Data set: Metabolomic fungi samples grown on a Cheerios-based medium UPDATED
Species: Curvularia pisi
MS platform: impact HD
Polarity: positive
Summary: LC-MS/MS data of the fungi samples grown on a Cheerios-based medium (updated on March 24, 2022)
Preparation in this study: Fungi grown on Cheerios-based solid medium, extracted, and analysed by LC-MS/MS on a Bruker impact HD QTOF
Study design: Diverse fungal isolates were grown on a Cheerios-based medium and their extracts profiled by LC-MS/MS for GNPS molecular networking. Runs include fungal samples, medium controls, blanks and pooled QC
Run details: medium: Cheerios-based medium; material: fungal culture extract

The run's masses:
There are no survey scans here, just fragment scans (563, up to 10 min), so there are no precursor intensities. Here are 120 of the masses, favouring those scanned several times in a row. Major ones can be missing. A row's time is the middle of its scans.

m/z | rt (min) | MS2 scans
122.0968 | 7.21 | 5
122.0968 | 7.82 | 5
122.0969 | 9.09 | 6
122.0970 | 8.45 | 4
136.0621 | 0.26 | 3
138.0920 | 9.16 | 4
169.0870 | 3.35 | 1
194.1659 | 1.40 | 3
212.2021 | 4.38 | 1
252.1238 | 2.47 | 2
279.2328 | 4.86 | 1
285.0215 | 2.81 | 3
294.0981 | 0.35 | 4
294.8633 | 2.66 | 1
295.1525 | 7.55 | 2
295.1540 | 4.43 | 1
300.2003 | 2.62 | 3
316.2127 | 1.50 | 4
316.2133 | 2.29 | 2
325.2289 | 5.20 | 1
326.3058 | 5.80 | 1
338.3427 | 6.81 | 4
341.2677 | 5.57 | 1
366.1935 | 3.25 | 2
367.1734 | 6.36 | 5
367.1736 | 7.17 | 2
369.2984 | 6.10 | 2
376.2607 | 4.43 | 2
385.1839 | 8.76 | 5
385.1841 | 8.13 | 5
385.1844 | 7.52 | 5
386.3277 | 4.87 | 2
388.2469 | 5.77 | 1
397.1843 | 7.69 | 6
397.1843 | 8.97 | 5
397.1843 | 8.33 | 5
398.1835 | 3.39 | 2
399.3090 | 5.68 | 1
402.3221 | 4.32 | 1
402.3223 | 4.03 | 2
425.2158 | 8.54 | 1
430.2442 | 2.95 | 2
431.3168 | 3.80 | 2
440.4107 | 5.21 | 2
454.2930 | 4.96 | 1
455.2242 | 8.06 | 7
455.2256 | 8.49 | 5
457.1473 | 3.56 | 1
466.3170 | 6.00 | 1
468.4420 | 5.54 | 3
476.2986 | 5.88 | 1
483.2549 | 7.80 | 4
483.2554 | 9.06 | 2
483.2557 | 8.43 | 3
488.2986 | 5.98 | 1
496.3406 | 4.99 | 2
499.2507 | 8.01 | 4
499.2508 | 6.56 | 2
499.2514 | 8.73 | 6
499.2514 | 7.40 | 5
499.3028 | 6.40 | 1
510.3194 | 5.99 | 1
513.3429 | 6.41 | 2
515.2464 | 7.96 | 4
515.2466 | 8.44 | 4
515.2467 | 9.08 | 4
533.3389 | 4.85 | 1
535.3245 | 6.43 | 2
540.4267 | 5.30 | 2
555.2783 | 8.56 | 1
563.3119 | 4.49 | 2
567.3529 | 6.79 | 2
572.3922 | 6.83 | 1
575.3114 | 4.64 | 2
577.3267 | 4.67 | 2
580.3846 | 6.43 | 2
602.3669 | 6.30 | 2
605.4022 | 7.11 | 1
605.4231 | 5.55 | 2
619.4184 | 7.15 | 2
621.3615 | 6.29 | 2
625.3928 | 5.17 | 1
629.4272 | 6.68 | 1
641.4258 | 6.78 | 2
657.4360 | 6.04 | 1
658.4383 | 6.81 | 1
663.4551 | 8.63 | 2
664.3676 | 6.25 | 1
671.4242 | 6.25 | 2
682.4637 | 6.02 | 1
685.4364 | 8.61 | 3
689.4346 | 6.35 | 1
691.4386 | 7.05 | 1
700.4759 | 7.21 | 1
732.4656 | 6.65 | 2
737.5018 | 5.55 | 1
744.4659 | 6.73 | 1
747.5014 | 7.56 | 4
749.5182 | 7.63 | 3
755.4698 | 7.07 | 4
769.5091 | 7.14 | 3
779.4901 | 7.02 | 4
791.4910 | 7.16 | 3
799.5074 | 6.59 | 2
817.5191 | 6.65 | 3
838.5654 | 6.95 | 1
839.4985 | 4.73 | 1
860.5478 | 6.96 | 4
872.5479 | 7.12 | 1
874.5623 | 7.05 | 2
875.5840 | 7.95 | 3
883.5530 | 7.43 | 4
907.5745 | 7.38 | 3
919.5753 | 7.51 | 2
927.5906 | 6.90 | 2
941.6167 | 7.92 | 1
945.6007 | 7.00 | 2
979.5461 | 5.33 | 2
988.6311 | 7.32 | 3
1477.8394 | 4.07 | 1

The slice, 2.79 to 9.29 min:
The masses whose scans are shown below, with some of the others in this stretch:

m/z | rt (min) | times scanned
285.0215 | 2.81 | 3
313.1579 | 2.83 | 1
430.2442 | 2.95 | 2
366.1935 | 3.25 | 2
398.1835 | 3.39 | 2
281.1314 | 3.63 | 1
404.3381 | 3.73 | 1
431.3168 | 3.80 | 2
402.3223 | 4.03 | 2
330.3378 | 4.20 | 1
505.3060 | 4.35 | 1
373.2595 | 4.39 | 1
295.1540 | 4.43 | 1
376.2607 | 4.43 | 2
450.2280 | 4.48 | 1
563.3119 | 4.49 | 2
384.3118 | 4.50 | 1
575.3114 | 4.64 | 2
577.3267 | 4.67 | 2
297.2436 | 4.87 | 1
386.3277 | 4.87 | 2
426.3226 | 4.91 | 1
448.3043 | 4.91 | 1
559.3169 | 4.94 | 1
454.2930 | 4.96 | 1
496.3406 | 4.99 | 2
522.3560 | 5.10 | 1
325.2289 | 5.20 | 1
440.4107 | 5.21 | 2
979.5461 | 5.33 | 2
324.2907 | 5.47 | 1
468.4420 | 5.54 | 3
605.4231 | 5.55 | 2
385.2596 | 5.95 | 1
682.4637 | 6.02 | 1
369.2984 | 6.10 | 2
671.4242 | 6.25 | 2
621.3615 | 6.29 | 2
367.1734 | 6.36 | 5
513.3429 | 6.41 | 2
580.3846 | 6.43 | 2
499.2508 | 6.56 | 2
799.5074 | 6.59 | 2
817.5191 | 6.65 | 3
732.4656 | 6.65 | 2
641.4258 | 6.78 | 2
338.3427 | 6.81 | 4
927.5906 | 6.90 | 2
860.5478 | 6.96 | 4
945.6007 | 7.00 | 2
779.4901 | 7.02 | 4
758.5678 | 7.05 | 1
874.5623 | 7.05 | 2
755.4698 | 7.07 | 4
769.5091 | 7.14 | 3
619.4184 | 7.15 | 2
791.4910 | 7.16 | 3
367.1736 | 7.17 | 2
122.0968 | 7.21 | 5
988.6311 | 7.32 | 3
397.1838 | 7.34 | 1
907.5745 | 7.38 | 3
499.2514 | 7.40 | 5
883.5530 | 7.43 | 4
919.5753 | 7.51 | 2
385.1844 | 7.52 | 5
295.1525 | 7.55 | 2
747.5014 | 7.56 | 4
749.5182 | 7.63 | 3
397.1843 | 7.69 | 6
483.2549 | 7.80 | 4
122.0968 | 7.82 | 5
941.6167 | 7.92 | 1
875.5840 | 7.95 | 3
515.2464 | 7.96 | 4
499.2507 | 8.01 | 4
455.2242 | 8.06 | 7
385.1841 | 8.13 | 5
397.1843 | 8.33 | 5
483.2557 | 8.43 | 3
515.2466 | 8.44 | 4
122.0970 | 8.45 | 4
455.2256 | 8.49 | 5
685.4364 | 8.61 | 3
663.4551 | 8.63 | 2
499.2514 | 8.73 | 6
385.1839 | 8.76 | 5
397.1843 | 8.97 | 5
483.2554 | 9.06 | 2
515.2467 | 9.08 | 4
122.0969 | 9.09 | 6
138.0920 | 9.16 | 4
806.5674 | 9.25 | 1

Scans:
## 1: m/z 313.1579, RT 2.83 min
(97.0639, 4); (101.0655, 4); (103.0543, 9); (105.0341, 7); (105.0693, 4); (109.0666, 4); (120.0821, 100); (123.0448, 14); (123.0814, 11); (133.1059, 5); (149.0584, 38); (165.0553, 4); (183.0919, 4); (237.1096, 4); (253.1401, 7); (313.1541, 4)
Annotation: By mass alone: 123.0814 C8H11O+, 120.0821 C8H10N+, 103.0543 C8H7+. No formula scored well. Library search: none.

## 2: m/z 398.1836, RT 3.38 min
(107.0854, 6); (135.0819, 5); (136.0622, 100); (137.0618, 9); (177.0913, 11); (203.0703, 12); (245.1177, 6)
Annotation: C20H24N5O4+; most likely C20H23N5O4 as [M+H]+. No structure assigned. This scan alone may not settle the call. Estimated probability 0.75.
Assigned peaks:
  245.1177 C15H17O3+
  203.0703 C12H11O3+
  177.0913 C11H13O2+
  136.0622 C5H6N5+
  135.0819 C9H11O+
  107.0854 C8H11+

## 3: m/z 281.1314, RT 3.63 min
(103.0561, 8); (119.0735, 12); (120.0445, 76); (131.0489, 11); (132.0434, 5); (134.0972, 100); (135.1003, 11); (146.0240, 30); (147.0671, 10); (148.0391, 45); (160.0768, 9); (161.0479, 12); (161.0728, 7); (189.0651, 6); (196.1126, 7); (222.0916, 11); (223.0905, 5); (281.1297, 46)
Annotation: By mass alone: 134.0972 C9H12N+. Tentative formulas, best first: C14H21N2O2S+, score 0.12. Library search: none.

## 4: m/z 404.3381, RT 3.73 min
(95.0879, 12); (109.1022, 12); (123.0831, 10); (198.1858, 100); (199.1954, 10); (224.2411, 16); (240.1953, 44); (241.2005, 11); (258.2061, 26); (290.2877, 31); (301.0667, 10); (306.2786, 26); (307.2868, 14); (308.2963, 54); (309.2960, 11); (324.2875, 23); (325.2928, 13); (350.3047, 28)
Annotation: Tentative composition C22H46NO5+.

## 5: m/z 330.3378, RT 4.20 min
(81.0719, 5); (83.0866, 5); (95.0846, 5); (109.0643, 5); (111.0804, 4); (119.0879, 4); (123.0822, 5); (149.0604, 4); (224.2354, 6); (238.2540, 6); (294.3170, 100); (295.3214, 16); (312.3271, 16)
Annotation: C20H44NO2+; most likely C20H43NO2 as [M+H]+. No structure assigned. Estimated probability 0.80.
Assigned peaks:
  312.3271 C20H42NO+
  294.3170 C20H40N+
  111.0804 C7H11O+
  83.0866 C6H11+

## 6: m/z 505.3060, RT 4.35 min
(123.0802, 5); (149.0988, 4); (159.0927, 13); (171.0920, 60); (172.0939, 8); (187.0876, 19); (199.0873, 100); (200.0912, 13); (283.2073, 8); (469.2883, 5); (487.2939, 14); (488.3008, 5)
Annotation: C31H41N2O4+; most likely C31H40N2O4 as [M+H]+. No structure assigned. Estimated probability 0.89.
Assigned peaks:
  469.2883 C31H37N2O2+
  283.2073 C20H27O+
  199.0873 C12H11N2O+
  187.0876 C11H11N2O+
  171.0920 C11H11N2+
  159.0927 C10H11N2+
  123.0802 C8H11O+

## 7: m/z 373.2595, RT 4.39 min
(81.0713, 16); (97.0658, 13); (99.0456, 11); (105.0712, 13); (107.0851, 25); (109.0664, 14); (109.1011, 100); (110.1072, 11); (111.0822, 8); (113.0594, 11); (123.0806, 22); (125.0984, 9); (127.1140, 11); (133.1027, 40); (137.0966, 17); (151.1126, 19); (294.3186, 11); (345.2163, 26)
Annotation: Tentative composition C20H37O6+. Estimated probability 0.80.
Assigned peaks:
  151.1126 C10H15O+
  137.0966 C9H13O+
  133.1027 C10H13+
  123.0806 C8H11O+
  113.0594 C6H9O2+
  109.1011 C8H13+
  107.0851 C8H11+
  105.0712 C8H9+
  97.0658 C6H9O+

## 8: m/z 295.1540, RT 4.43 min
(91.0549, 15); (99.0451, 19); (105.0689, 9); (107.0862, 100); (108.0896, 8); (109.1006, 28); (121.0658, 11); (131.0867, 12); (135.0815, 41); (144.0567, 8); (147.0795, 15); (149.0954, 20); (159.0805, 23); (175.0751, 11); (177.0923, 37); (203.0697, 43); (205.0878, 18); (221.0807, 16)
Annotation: C16H23O5+; most likely C16H22O5 as [M+H]+. No structure assigned. Estimated probability 0.94.
Assigned peaks:
  221.0807 C12H13O4+
  205.0878 C12H13O3+
  177.0923 C11H13O2+
  175.0751 C11H11O2+
  159.0805 C11H11O+
  135.0815 C9H11O+
  131.0867 C10H11+
  121.0658 C8H9O+
  107.0862 C8H11+
  99.0451 C5H7O2+
  91.0549 C7H7+

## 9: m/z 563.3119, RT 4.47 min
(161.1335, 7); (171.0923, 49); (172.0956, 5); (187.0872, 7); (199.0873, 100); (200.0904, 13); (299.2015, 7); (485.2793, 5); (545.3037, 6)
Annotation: [M+H]+ of Teraspiridole A (C33H42N2O6); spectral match. CC(=O)OC1CC2C(C)(C)OC(=O)C=CC2(C)C2CCC3(C)OC4(CC3C12C)c1ccccc1N1C(=O)C(C)NC14.
Assigned peaks:
  545.3037 C33H41N2O5+
  299.2015 C20H27O2+
  199.0873 C12H11N2O+
  187.0872 C11H11N2O+
  171.0923 C11H11N2+
  161.1335 C12H17+

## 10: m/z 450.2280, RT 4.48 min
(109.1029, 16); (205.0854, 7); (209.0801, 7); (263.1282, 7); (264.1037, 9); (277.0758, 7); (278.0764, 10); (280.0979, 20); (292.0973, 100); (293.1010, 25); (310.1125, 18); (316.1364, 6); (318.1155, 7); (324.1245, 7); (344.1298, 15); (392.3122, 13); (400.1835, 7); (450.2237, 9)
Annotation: Tentative composition C27H32NO5+. Estimated probability 0.73. Likely class: Quinolines and derivatives.
Possible structures for C27H31NO5 [M+H]+ (probability):
  Yaequinolone J1, COc1ccc(C2(O)c3c(ccc4c3OC(C)(CCC=C(C)C)C=C4)NC(=O)C2OC)cc1: 0.09
  COc1cccc(C2(O)c3c(ccc4c3OC(C)(CCC=C(C)C)C=C4)NC(=O)C2OC)c1: 0.08
  something else: 0.83
Assigned peaks:
  324.1245 C19H18NO4+
  318.1155 C20H16NO3+
  316.1364 C21H18NO2+
  292.0973 C18H14NO3+
  280.0979 C17H14NO3+
  264.1037 C17H14NO2+
  263.1282 C15H19O4+

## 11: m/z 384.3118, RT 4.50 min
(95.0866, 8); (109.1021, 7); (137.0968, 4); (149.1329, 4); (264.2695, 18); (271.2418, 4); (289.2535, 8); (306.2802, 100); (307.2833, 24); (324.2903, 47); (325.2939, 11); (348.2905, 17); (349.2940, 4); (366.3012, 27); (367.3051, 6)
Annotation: Composition C22H42NO4+; not identified further. Estimated probability 1.00.
Assigned peaks:
  366.3012 C22H40NO3+
  348.2905 C22H38NO2+
  324.2903 C20H38NO2+
  306.2802 C20H36NO+
  289.2535 C20H33O+
  271.2418 C20H31+
  264.2695 C18H34N+
  149.1329 C11H17+
  137.0968 C9H13O+
  109.1021 C8H13+
  95.0866 C7H11+

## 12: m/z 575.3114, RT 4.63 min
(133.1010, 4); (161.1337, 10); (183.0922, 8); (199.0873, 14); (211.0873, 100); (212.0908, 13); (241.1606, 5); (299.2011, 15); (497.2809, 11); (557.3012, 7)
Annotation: C34H43N2O6+; most likely C34H42N2O6 as [M+H]+. No structure assigned. Estimated probability 0.98. Likely class: Naphthofurans.
Assigned peaks:
  557.3012 C34H41N2O5+
  497.2809 C32H37N2O3+
  299.2011 C20H27O2+
  241.1606 C17H21O+
  211.0873 C13H11N2O+
  199.0873 C12H11N2O+
  183.0922 C12H11N2+
  161.1337 C12H17+
  133.1010 C10H13+

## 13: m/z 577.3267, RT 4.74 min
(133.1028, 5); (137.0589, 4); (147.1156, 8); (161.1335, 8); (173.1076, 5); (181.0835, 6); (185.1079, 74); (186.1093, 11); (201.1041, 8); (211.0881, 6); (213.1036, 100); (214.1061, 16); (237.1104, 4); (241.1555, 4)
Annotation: [M+H]+ of C34H44N2O6; best candidate, uncertain: Teraspiridole D 130092, CC(=O)OC1CC2C(C)(C)OC(=O)CCC2(C)C2CCC3(C)OC4(CC3C12C)c1ccccc1N1C(=O)C2(CC2)NC14. This scan alone may not settle the call. Estimated probability 0.60.
Possible structures for C34H44N2O6 [M+H]+ (probability):
  Teraspiridole D 130092, CC(=O)OC1CC2C(C)(C)OC(=O)CCC2(C)C2CCC3(C)OC4(CC3C12C)c1ccccc1N1C(=O)C2(CC2)NC14: 0.60
  something else: 0.40
Assigned peaks:
  241.1555 C12H21N2O3+
  213.1036 C13H13N2O+
  211.0881 C13H11N2O+
  201.1041 C12H13N2O+
  185.1079 C12H13N2+
  181.0835 C5H13N2O5+
  173.1076 C11H13N2+
  161.1335 C12H17+
  133.1028 C10H13+

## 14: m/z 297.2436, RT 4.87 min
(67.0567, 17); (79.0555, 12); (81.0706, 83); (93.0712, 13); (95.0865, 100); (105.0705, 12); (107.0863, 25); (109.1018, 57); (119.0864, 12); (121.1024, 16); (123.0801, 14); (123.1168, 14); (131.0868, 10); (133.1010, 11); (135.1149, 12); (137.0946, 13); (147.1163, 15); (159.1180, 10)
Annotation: C18H33O3+; most likely C18H32O3 as [M+H]+. No structure assigned. Estimated probability 0.86.
Assigned peaks:
  159.1180 C12H15+
  133.1010 C10H13+
  131.0868 C10H11+
  123.1168 C9H15+
  123.0801 C8H11O+
  121.1024 C9H13+
  119.0864 C9H11+
  109.1018 C8H13+
  107.0863 C8H11+
  105.0705 C8H9+
  95.0865 C7H11+
  93.0712 C7H9+
  81.0706 C6H9+
  79.0555 C6H7+

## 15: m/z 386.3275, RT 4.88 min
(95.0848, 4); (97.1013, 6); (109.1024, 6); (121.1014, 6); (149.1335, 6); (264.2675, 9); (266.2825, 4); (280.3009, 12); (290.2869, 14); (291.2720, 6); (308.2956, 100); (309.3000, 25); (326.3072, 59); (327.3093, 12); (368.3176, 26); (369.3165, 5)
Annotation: Composition C22H44NO4+; not identified further. Estimated probability 1.00.
Assigned peaks:
  368.3176 C22H42NO3+
  326.3072 C20H40NO2+
  308.2956 C20H38NO+
  290.2869 C20H36N+
  280.3009 C19H38N+
  149.1335 C11H17+
  121.1014 C9H13+
  109.1024 C8H13+
  97.1013 C7H13+

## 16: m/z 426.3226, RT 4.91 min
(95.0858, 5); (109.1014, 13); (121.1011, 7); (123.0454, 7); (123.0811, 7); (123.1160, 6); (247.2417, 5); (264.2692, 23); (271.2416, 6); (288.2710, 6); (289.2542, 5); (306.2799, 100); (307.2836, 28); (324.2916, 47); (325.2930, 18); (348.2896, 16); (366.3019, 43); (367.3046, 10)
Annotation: C24H44NO5+; most likely C24H43NO5 as [M+H]+. No structure assigned. Estimated probability 0.96. Likely class: Carboxylic acids and derivatives.
Possible structures for C24H43NO5 [M+H]+ (probability):
  N,O,O-Triacetylsphingosine, CCCCCCCCCCCCCC=CC(OC(C)=O)C(COC(C)=O)NC(C)=O: 0.44
  (3-acetyl-4-amino-5-hydroxy-2-oxoicos-6-en-3-yl) acetate, CCCCCCCCCCCCCC=CC(O)C(N)C(OC(C)=O)(C(C)=O)C(C)=O: 0.04
  something else: 0.52
Assigned peaks:
  366.3019 C22H40NO3+
  348.2896 C22H38NO2+
  324.2916 C20H38NO2+
  306.2799 C20H36NO+
  289.2542 C20H33O+
  288.2710 C20H34N+
  264.2692 C18H34N+
  123.0811 C8H11O+
  121.1011 C9H13+
  109.1014 C8H13+
  95.0858 C7H11+

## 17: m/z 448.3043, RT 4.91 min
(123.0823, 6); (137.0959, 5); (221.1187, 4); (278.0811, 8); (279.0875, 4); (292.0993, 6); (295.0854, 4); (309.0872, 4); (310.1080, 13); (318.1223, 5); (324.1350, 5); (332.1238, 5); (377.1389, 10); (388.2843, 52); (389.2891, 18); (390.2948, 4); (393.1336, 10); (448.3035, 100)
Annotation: Elutes with scan 16, and the two masses fit one molecule, C24H43NO5, as [M+H]+ there and [M+Na]+ here. So this ion is probably C24H43NNaO5+.

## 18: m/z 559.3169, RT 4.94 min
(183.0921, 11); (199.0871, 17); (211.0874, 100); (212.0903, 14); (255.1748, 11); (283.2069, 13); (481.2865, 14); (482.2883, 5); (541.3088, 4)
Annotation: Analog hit: Teraspiridole D 130092 | CC(=O)OC1CC2C(C)(C)OC(=O)CCC2(C)C2CCC3(C)OC4(CC3C12C)c1ccccc1N1C(=O)C2(CC2)NC14 | [M+H]+ | delta -18.0106 | -H2O. Ion formula C34H43N2O5+. Likely change: water lost: an anhydro form, or an in-source dehydration ion of the same compound. The formula is firmer than the structure.
Assigned peaks:
  541.3088 C34H41N2O4+
  481.2865 C32H37N2O2+
  283.2069 C20H27O+
  255.1748 C18H23O+
  211.0874 C13H11N2O+
  199.0871 C12H11N2O+
  183.0921 C12H11N2+

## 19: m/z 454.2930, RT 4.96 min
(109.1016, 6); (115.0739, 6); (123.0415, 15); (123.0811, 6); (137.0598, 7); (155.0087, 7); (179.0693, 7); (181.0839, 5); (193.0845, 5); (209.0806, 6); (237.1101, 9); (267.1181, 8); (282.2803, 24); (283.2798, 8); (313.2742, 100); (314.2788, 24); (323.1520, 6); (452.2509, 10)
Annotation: LPE 16:0, C21H44NO7P, [M+H]+; lysophosphatidylethanolamine by its class-specific fragments.
Assigned peaks:
  313.2742 C19H37O3+
  282.2803 C18H36NO+
  123.0811 C8H11O+
  109.1016 C8H13+

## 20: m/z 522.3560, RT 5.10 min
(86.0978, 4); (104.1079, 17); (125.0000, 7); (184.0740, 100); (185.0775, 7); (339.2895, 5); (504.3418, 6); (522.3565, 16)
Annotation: lysophosphatidylcholine; LPC 18:1; C26H52NO7P; [M+H]+.
Assigned peaks:
  522.3565 precursor
  339.2895 C21H39O3+
  184.0740 C5H15NO4P+
  125.0000 C2H6O4P+
  104.1079 C5H14NO+

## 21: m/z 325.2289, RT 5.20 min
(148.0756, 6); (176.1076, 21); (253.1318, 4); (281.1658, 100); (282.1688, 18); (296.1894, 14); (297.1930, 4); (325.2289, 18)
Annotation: Composition C21H29N2O+; not identified further. Estimated probability 1.00.
Assigned peaks:
  325.2289 precursor
  296.1894 C19H24N2O+•
  281.1658 C18H21N2O+
  176.1076 C11H14NO+
  148.0756 C9H10NO+

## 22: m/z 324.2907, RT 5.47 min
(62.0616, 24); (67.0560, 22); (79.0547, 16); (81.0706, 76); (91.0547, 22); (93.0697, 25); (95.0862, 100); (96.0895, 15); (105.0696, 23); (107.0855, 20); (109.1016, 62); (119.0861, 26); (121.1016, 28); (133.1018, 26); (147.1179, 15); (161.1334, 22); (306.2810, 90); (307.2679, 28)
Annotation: Composition C20H38NO2+; not identified further. Estimated probability 1.00.
Assigned peaks:
  306.2810 C20H36NO+
  161.1334 C12H17+
  147.1179 C11H15+
  133.1018 C10H13+
  121.1016 C9H13+
  119.0861 C9H11+
  109.1016 C8H13+
  107.0855 C8H11+
  105.0696 C8H9+
  95.0862 C7H11+
  93.0697 C7H9+
  91.0547 C7H7+
  81.0706 C6H9+
  79.0547 C6H7+

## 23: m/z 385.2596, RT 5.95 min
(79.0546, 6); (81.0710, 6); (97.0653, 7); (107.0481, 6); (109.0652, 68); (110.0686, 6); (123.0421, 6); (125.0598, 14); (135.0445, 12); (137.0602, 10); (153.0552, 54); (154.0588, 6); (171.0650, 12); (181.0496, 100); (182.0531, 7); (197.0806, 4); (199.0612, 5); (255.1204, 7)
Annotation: C21H37O6+; most likely C21H36O6 as [M+H]+. No structure assigned. Estimated probability 0.95.
Possible structures for C21H36O6 [M+H]+ (probability):
  tributyl cyclohexane-1,2,3-tricarboxylate, CCCCOC(=O)C1CCCC(C(=O)OCCCC)C1C(=O)OCCCC: 0.22
  tributyl cyclohexane-1,2,4-tricarboxylate, CCCCOC(=O)C1CCC(C(=O)OCCCC)C(C(=O)OCCCC)C1: 0.15
  tris(2-methylpropyl) cyclohexane-1,2,3-tricarboxylate, CC(C)COC(=O)C1CCCC(C(=O)OCC(C)C)C1C(=O)OCC(C)C: 0.09
  tributyl cyclohexane-1,3,5-tricarboxylate, CCCCOC(=O)C1CC(C(=O)OCCCC)CC(C(=O)OCCCC)C1: 0.06
  tris(2-methylpropyl) cyclohexane-1,2,4-tricarboxylate, CC(C)COC(=O)C1CCC(C(=O)OCC(C)C)C(C(=O)OCC(C)C)C1: 0.06
  something else: 0.42
Assigned peaks:
  199.0612 C9H11O5+
  197.0806 C10H13O4+
  181.0496 C9H9O4+
  171.0650 C8H11O4+
  153.0552 C8H9O3+
  135.0445 C8H7O2+
  125.0598 C7H9O2+
  109.0652 C7H9O+
  97.0653 C6H9O+
  81.0710 C6H9+
  79.0546 C6H7+

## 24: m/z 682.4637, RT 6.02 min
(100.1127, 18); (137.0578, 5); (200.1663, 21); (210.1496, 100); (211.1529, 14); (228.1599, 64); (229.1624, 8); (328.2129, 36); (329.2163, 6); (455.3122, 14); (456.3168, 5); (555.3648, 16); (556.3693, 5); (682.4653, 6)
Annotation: [M+H]+ of Enniatin A (C36H63N3O9); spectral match. CCC(C)C1C(=O)OC(C(C)C)C(=O)N(C)C(C(C)CC)C(=O)OC(C(C)C)C(=O)N(C)C(C(C)CC)C(=O)OC(C(C)C)C(=O)N1C Stereochemistry is not determined.
Assigned peaks:
  682.4653 precursor
  555.3648 C29H51N2O8+
  455.3122 C24H43N2O6+
  328.2129 C17H30NO5+
  228.1599 C12H22NO3+
  210.1496 C12H20NO2+
  200.1663 C11H22NO2+
  100.1127 C6H14N+

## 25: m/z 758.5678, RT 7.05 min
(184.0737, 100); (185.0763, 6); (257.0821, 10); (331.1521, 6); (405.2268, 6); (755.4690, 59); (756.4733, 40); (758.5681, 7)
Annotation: Lipid: PC 34:2 (C42H80NO8P, [M+H]+).
Assigned peaks:
  758.5681 precursor
  331.1521 C12H28O8P+
  257.0821 C15H13O4+
  184.0737 C5H15NO4P+

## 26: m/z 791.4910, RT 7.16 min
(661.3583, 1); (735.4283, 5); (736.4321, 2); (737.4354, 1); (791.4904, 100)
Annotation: Tentative composition C42H72NaO12+. This scan alone may not settle the call. Estimated probability 0.71.
Assigned peaks:
  791.4904 precursor
  735.4283 C38H64NaO12+
  661.3583 C34H54NaO11+

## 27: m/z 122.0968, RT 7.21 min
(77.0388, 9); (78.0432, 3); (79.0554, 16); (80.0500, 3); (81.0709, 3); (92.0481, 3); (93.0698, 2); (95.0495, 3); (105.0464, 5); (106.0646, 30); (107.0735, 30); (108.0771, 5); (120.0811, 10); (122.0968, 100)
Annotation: C8H12N+; most likely C8H11N as [M+H]+. No structure assigned. Estimated probability 0.89.
Possible structures for C8H11N [M+H]+ (probability):
  2,4,6-Trimethylpyridine, Cc1cc(C)nc(C)c1: 0.21
  3,5-Xylidine, Cc1cc(C)cc(N)c1: 0.04
  2,3-Xylidine, Cc1cccc(N)c1C: 0.03
  2,4-Dimethylaniline, Cc1ccc(N)c(C)c1: 0.03
  something else: 0.69
Assigned peaks:
  122.0968 precursor
  107.0735 C7H9N+•
  106.0646 C7H8N+
  93.0698 C7H9+
  81.0709 C6H9+
  80.0500 C5H6N+
  79.0554 C6H7+
  77.0388 C6H5+

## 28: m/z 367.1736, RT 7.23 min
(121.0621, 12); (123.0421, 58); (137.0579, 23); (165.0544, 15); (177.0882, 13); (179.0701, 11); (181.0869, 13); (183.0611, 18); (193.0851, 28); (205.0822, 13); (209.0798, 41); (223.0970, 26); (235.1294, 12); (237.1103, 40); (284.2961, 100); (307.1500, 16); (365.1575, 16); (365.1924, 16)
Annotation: Tentative composition C17H28NaO7+. This spectrum alone may not be enough to confirm it. Estimated probability 0.70.
Assigned peaks:
  223.0970 C12H15O4+
  193.0851 C9H14NaO3+
  181.0869 C10H13O3+
  179.0701 C10H11O3+
  165.0544 C9H9O3+
  121.0621 C6H10NaO+

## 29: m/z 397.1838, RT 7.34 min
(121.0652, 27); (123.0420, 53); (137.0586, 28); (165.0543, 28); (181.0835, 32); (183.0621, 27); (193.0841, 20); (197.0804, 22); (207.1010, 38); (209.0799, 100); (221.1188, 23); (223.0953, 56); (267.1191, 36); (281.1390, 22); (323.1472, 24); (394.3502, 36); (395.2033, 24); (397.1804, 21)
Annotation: Tentative composition C18H30NaO8+. This scan alone may not settle the call. Estimated probability 0.75.
Assigned peaks:
  397.1804 precursor
  323.1472 C15H24NaO6+
  281.1390 C15H21O5+
  223.0953 C10H16NaO4+
  221.1188 C13H17O3+
  207.1010 C10H16NaO3+
  197.0804 C8H14NaO4+
  193.0841 C9H14NaO3+
  181.0835 C8H14NaO3+
  121.0652 C8H9O+

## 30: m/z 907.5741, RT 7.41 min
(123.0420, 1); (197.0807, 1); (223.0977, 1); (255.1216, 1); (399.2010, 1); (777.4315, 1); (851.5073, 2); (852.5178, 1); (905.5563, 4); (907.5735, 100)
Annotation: Tentative composition C48H84NaO14+. This scan alone may not settle the call.

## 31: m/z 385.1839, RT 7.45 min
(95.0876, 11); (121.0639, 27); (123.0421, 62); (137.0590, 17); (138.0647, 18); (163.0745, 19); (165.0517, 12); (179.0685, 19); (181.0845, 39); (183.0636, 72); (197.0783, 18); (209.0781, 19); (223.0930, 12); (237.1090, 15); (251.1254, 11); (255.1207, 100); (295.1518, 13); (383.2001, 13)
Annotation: Tentative composition C17H30NaO8+. Estimated probability 0.60.
Assigned peaks:
  295.1518 C14H24NaO5+
  255.1207 C11H20NaO5+
  251.1254 C12H20NaO4+
  197.0783 C8H14NaO4+
  183.0636 C7H12NaO4+
  181.0845 C8H14NaO3+
  179.0685 C8H12NaO3+
  163.0745 C8H12NaO2+
  121.0639 C6H10NaO+

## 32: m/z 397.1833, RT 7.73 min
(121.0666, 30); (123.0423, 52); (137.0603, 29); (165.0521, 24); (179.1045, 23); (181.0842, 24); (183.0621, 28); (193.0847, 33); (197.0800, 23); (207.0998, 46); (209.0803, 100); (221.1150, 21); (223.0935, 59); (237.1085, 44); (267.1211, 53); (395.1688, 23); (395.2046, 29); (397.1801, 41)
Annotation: C18H30NaO8+; most likely C18H30O8 as [M+Na]+. No structure assigned. This scan alone may not settle the call. Estimated probability 0.83.
Assigned peaks:
  267.1211 C12H20NaO5+
  221.1150 C11H18NaO3+
  207.0998 C10H16NaO3+
  197.0800 C8H14NaO4+
  193.0847 C9H14NaO3+
  181.0842 C8H14NaO3+
  179.1045 C9H16NaO2+
  165.0521 C7H10NaO3+

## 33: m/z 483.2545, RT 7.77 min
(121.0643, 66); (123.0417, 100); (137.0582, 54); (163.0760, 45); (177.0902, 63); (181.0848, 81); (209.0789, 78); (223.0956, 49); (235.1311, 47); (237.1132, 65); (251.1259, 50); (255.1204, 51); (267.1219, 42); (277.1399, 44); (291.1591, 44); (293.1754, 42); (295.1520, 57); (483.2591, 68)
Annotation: Tentative composition C23H40NaO9+. This scan alone may not settle the call. Estimated probability 0.65.
Assigned peaks:
  295.1520 C14H24NaO5+
  293.1754 C17H25O4+
  291.1591 C15H24NaO4+
  267.1219 C12H20NaO5+
  255.1204 C11H20NaO5+
  251.1259 C12H20NaO4+
  235.1311 C12H20NaO3+
  223.0956 C10H16NaO4+
  181.0848 C8H14NaO3+
  177.0902 C9H14NaO2+
  163.0760 C10H11O2+

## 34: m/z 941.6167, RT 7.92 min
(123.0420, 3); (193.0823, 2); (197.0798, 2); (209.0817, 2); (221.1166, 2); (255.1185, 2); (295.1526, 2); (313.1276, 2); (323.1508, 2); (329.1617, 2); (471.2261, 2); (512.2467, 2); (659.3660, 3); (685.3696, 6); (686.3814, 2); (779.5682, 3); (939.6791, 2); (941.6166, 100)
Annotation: Losses from the precursor: C6H10O5 to 779.5682. No formula scored well. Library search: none.

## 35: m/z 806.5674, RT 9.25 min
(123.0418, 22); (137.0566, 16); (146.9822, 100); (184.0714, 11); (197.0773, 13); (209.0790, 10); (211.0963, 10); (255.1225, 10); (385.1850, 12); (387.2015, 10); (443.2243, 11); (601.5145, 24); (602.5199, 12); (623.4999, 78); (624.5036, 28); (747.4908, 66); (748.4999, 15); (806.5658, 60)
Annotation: Tentatively the lipid PC O-36:4;O (C44H82NO8P, [M+Na]+). Estimated probability 0.56.
Assigned peaks:
  806.5658 precursor
  211.0963 C11H15O4+
  146.9822 C2H5NaO4P+

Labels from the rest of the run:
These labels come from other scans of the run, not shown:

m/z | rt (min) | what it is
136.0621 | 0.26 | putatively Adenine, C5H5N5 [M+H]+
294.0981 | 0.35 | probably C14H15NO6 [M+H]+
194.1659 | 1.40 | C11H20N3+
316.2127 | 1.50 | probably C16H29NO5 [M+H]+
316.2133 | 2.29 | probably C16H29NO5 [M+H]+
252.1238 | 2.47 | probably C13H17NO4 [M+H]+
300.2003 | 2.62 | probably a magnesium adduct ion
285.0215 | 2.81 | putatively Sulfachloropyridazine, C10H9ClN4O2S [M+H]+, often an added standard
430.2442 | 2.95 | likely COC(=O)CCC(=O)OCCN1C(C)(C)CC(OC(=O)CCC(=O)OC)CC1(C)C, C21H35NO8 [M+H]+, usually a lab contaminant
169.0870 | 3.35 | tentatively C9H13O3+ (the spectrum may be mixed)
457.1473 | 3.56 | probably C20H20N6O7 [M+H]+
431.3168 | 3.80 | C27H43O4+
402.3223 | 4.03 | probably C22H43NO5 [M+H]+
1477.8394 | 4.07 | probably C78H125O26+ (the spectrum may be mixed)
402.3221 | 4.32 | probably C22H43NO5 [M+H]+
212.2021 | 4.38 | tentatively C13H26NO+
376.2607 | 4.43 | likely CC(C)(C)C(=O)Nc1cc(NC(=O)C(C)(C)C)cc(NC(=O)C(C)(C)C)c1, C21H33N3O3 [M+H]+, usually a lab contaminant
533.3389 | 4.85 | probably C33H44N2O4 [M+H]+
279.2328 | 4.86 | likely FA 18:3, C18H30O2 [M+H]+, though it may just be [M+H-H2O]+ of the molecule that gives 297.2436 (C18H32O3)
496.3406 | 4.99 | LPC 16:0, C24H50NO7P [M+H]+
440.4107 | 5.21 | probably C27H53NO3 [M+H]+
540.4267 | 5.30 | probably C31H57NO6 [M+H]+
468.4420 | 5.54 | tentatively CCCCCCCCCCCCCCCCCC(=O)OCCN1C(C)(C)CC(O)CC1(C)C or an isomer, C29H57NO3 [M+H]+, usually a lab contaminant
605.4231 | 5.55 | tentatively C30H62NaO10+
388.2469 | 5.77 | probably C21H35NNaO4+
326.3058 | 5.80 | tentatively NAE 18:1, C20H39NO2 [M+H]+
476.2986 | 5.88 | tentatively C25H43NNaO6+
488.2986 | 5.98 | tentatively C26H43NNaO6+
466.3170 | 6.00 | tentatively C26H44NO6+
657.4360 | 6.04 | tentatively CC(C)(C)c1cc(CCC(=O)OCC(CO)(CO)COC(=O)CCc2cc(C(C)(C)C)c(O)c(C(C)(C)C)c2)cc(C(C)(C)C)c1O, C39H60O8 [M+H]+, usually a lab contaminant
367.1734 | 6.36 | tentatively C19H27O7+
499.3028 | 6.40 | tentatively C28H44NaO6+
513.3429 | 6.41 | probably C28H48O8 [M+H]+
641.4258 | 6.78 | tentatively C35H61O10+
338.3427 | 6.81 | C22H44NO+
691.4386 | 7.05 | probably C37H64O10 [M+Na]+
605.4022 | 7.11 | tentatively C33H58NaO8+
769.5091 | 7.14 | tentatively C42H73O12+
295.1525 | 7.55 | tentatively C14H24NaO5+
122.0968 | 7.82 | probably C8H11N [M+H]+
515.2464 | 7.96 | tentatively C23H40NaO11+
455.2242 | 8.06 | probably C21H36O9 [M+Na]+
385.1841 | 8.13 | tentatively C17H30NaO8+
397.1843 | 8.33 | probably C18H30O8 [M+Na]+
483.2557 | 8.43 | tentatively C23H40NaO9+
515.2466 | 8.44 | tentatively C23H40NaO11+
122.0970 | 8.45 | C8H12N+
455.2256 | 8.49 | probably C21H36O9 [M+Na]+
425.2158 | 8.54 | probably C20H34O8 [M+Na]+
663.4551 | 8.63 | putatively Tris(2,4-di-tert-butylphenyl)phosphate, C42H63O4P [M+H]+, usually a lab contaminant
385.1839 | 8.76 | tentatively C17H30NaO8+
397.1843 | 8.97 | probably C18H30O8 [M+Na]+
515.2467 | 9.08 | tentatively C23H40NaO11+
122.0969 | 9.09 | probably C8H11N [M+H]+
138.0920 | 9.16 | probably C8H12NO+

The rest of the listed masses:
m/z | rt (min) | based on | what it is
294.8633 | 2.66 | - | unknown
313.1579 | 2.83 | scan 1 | unknown
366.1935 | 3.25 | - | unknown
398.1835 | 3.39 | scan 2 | probably C20H23N5O4 [M+H]+
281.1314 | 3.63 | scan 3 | unknown
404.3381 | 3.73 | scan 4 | tentatively C22H46NO5+
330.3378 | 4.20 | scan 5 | probably C20H43NO2 [M+H]+
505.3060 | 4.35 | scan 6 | probably C31H40N2O4 [M+H]+
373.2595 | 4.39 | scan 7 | tentatively C20H37O6+
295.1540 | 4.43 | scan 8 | probably C16H22O5 [M+H]+
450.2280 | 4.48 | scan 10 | tentatively C27H32NO5+
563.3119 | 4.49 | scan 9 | putatively Teraspiridole A, C33H42N2O6 [M+H]+
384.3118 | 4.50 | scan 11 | C22H42NO4+
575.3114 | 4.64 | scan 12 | probably C34H42N2O6 [M+H]+
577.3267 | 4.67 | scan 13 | tentatively Teraspiridole D 130092, C34H44N2O6 [M+H]+
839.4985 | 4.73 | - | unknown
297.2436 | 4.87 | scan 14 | probably C18H32O3 [M+H]+
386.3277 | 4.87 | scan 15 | C22H44NO4+
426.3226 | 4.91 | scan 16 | probably C24H43NO5 [M+H]+
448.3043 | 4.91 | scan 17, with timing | probably [M+Na]+ of the molecule that gives 426.3226 (C24H43NO5)
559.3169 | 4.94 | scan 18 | C34H43N2O5+
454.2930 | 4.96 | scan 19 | LPE 16:0, C21H44NO7P [M+H]+
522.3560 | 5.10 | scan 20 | LPC 18:1, C26H52NO7P [M+H]+
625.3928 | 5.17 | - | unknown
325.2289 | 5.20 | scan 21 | C21H29N2O+
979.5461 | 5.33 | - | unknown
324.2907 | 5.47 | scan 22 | C20H38NO2+
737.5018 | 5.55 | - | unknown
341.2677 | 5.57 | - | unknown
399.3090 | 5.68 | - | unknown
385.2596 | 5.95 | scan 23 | probably C21H36O6 [M+H]+
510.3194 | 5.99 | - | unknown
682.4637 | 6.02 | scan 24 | putatively Enniatin A or an isomer, C36H63N3O9 [M+H]+
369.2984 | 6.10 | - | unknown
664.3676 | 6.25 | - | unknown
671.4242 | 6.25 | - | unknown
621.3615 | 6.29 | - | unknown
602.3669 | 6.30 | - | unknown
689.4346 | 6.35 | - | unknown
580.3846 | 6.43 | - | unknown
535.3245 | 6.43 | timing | probably [M+Na]+ of the molecule that gives 513.3429 (C28H48O8)
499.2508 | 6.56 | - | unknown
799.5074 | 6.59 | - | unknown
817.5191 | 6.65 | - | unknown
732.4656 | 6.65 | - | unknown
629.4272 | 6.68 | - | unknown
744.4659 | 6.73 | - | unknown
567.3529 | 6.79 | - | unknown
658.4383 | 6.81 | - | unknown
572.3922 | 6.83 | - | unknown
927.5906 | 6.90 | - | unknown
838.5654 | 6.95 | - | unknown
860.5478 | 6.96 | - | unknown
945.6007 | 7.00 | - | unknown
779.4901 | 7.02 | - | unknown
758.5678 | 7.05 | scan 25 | PC 34:2, C42H80NO8P [M+H]+
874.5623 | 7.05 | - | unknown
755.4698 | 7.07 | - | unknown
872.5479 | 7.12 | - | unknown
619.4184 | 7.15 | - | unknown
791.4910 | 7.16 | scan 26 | tentatively C42H72NaO12+
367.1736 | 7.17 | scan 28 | tentatively C17H28NaO7+
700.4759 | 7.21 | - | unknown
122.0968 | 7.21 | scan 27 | probably C8H11N [M+H]+
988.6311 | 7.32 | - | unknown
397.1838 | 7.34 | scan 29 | tentatively C18H30NaO8+
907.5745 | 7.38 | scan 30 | tentatively C48H84NaO14+
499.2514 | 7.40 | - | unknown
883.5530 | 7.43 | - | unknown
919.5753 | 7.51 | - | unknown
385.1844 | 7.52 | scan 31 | tentatively C17H30NaO8+
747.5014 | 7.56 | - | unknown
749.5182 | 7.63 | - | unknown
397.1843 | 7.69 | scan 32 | probably C18H30O8 [M+Na]+
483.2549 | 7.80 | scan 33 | tentatively C23H40NaO9+
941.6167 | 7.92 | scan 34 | unknown
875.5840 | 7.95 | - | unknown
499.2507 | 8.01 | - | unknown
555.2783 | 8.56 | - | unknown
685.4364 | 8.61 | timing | probably [M+Na]+ of the molecule that gives 663.4551 (putatively Tris(2,4-di-tert-butylphenyl)phosphate), usually a lab contaminant
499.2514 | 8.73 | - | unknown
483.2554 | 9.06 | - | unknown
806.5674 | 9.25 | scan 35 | tentatively PC O-36:4;O, C44H82NO8P [M+Na]+

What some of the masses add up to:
- At 4.91 min, 2 masses probably come from one molecule, C24H43NO5: 426.3226 [M+H]+ and 448.3043 [M+Na]+.
- At 6.41 min, 2 masses probably come from one molecule, C28H48O8: 513.3429 [M+H]+ and 535.3245 [M+Na]+.
- At 8.63 min, 2 masses probably come from one molecule, putatively Tris(2,4-di-tert-butylphenyl)phosphate (C42H63O4P), usually a lab contaminant: 663.4551 [M+H]+ and 685.4364 [M+Na]+.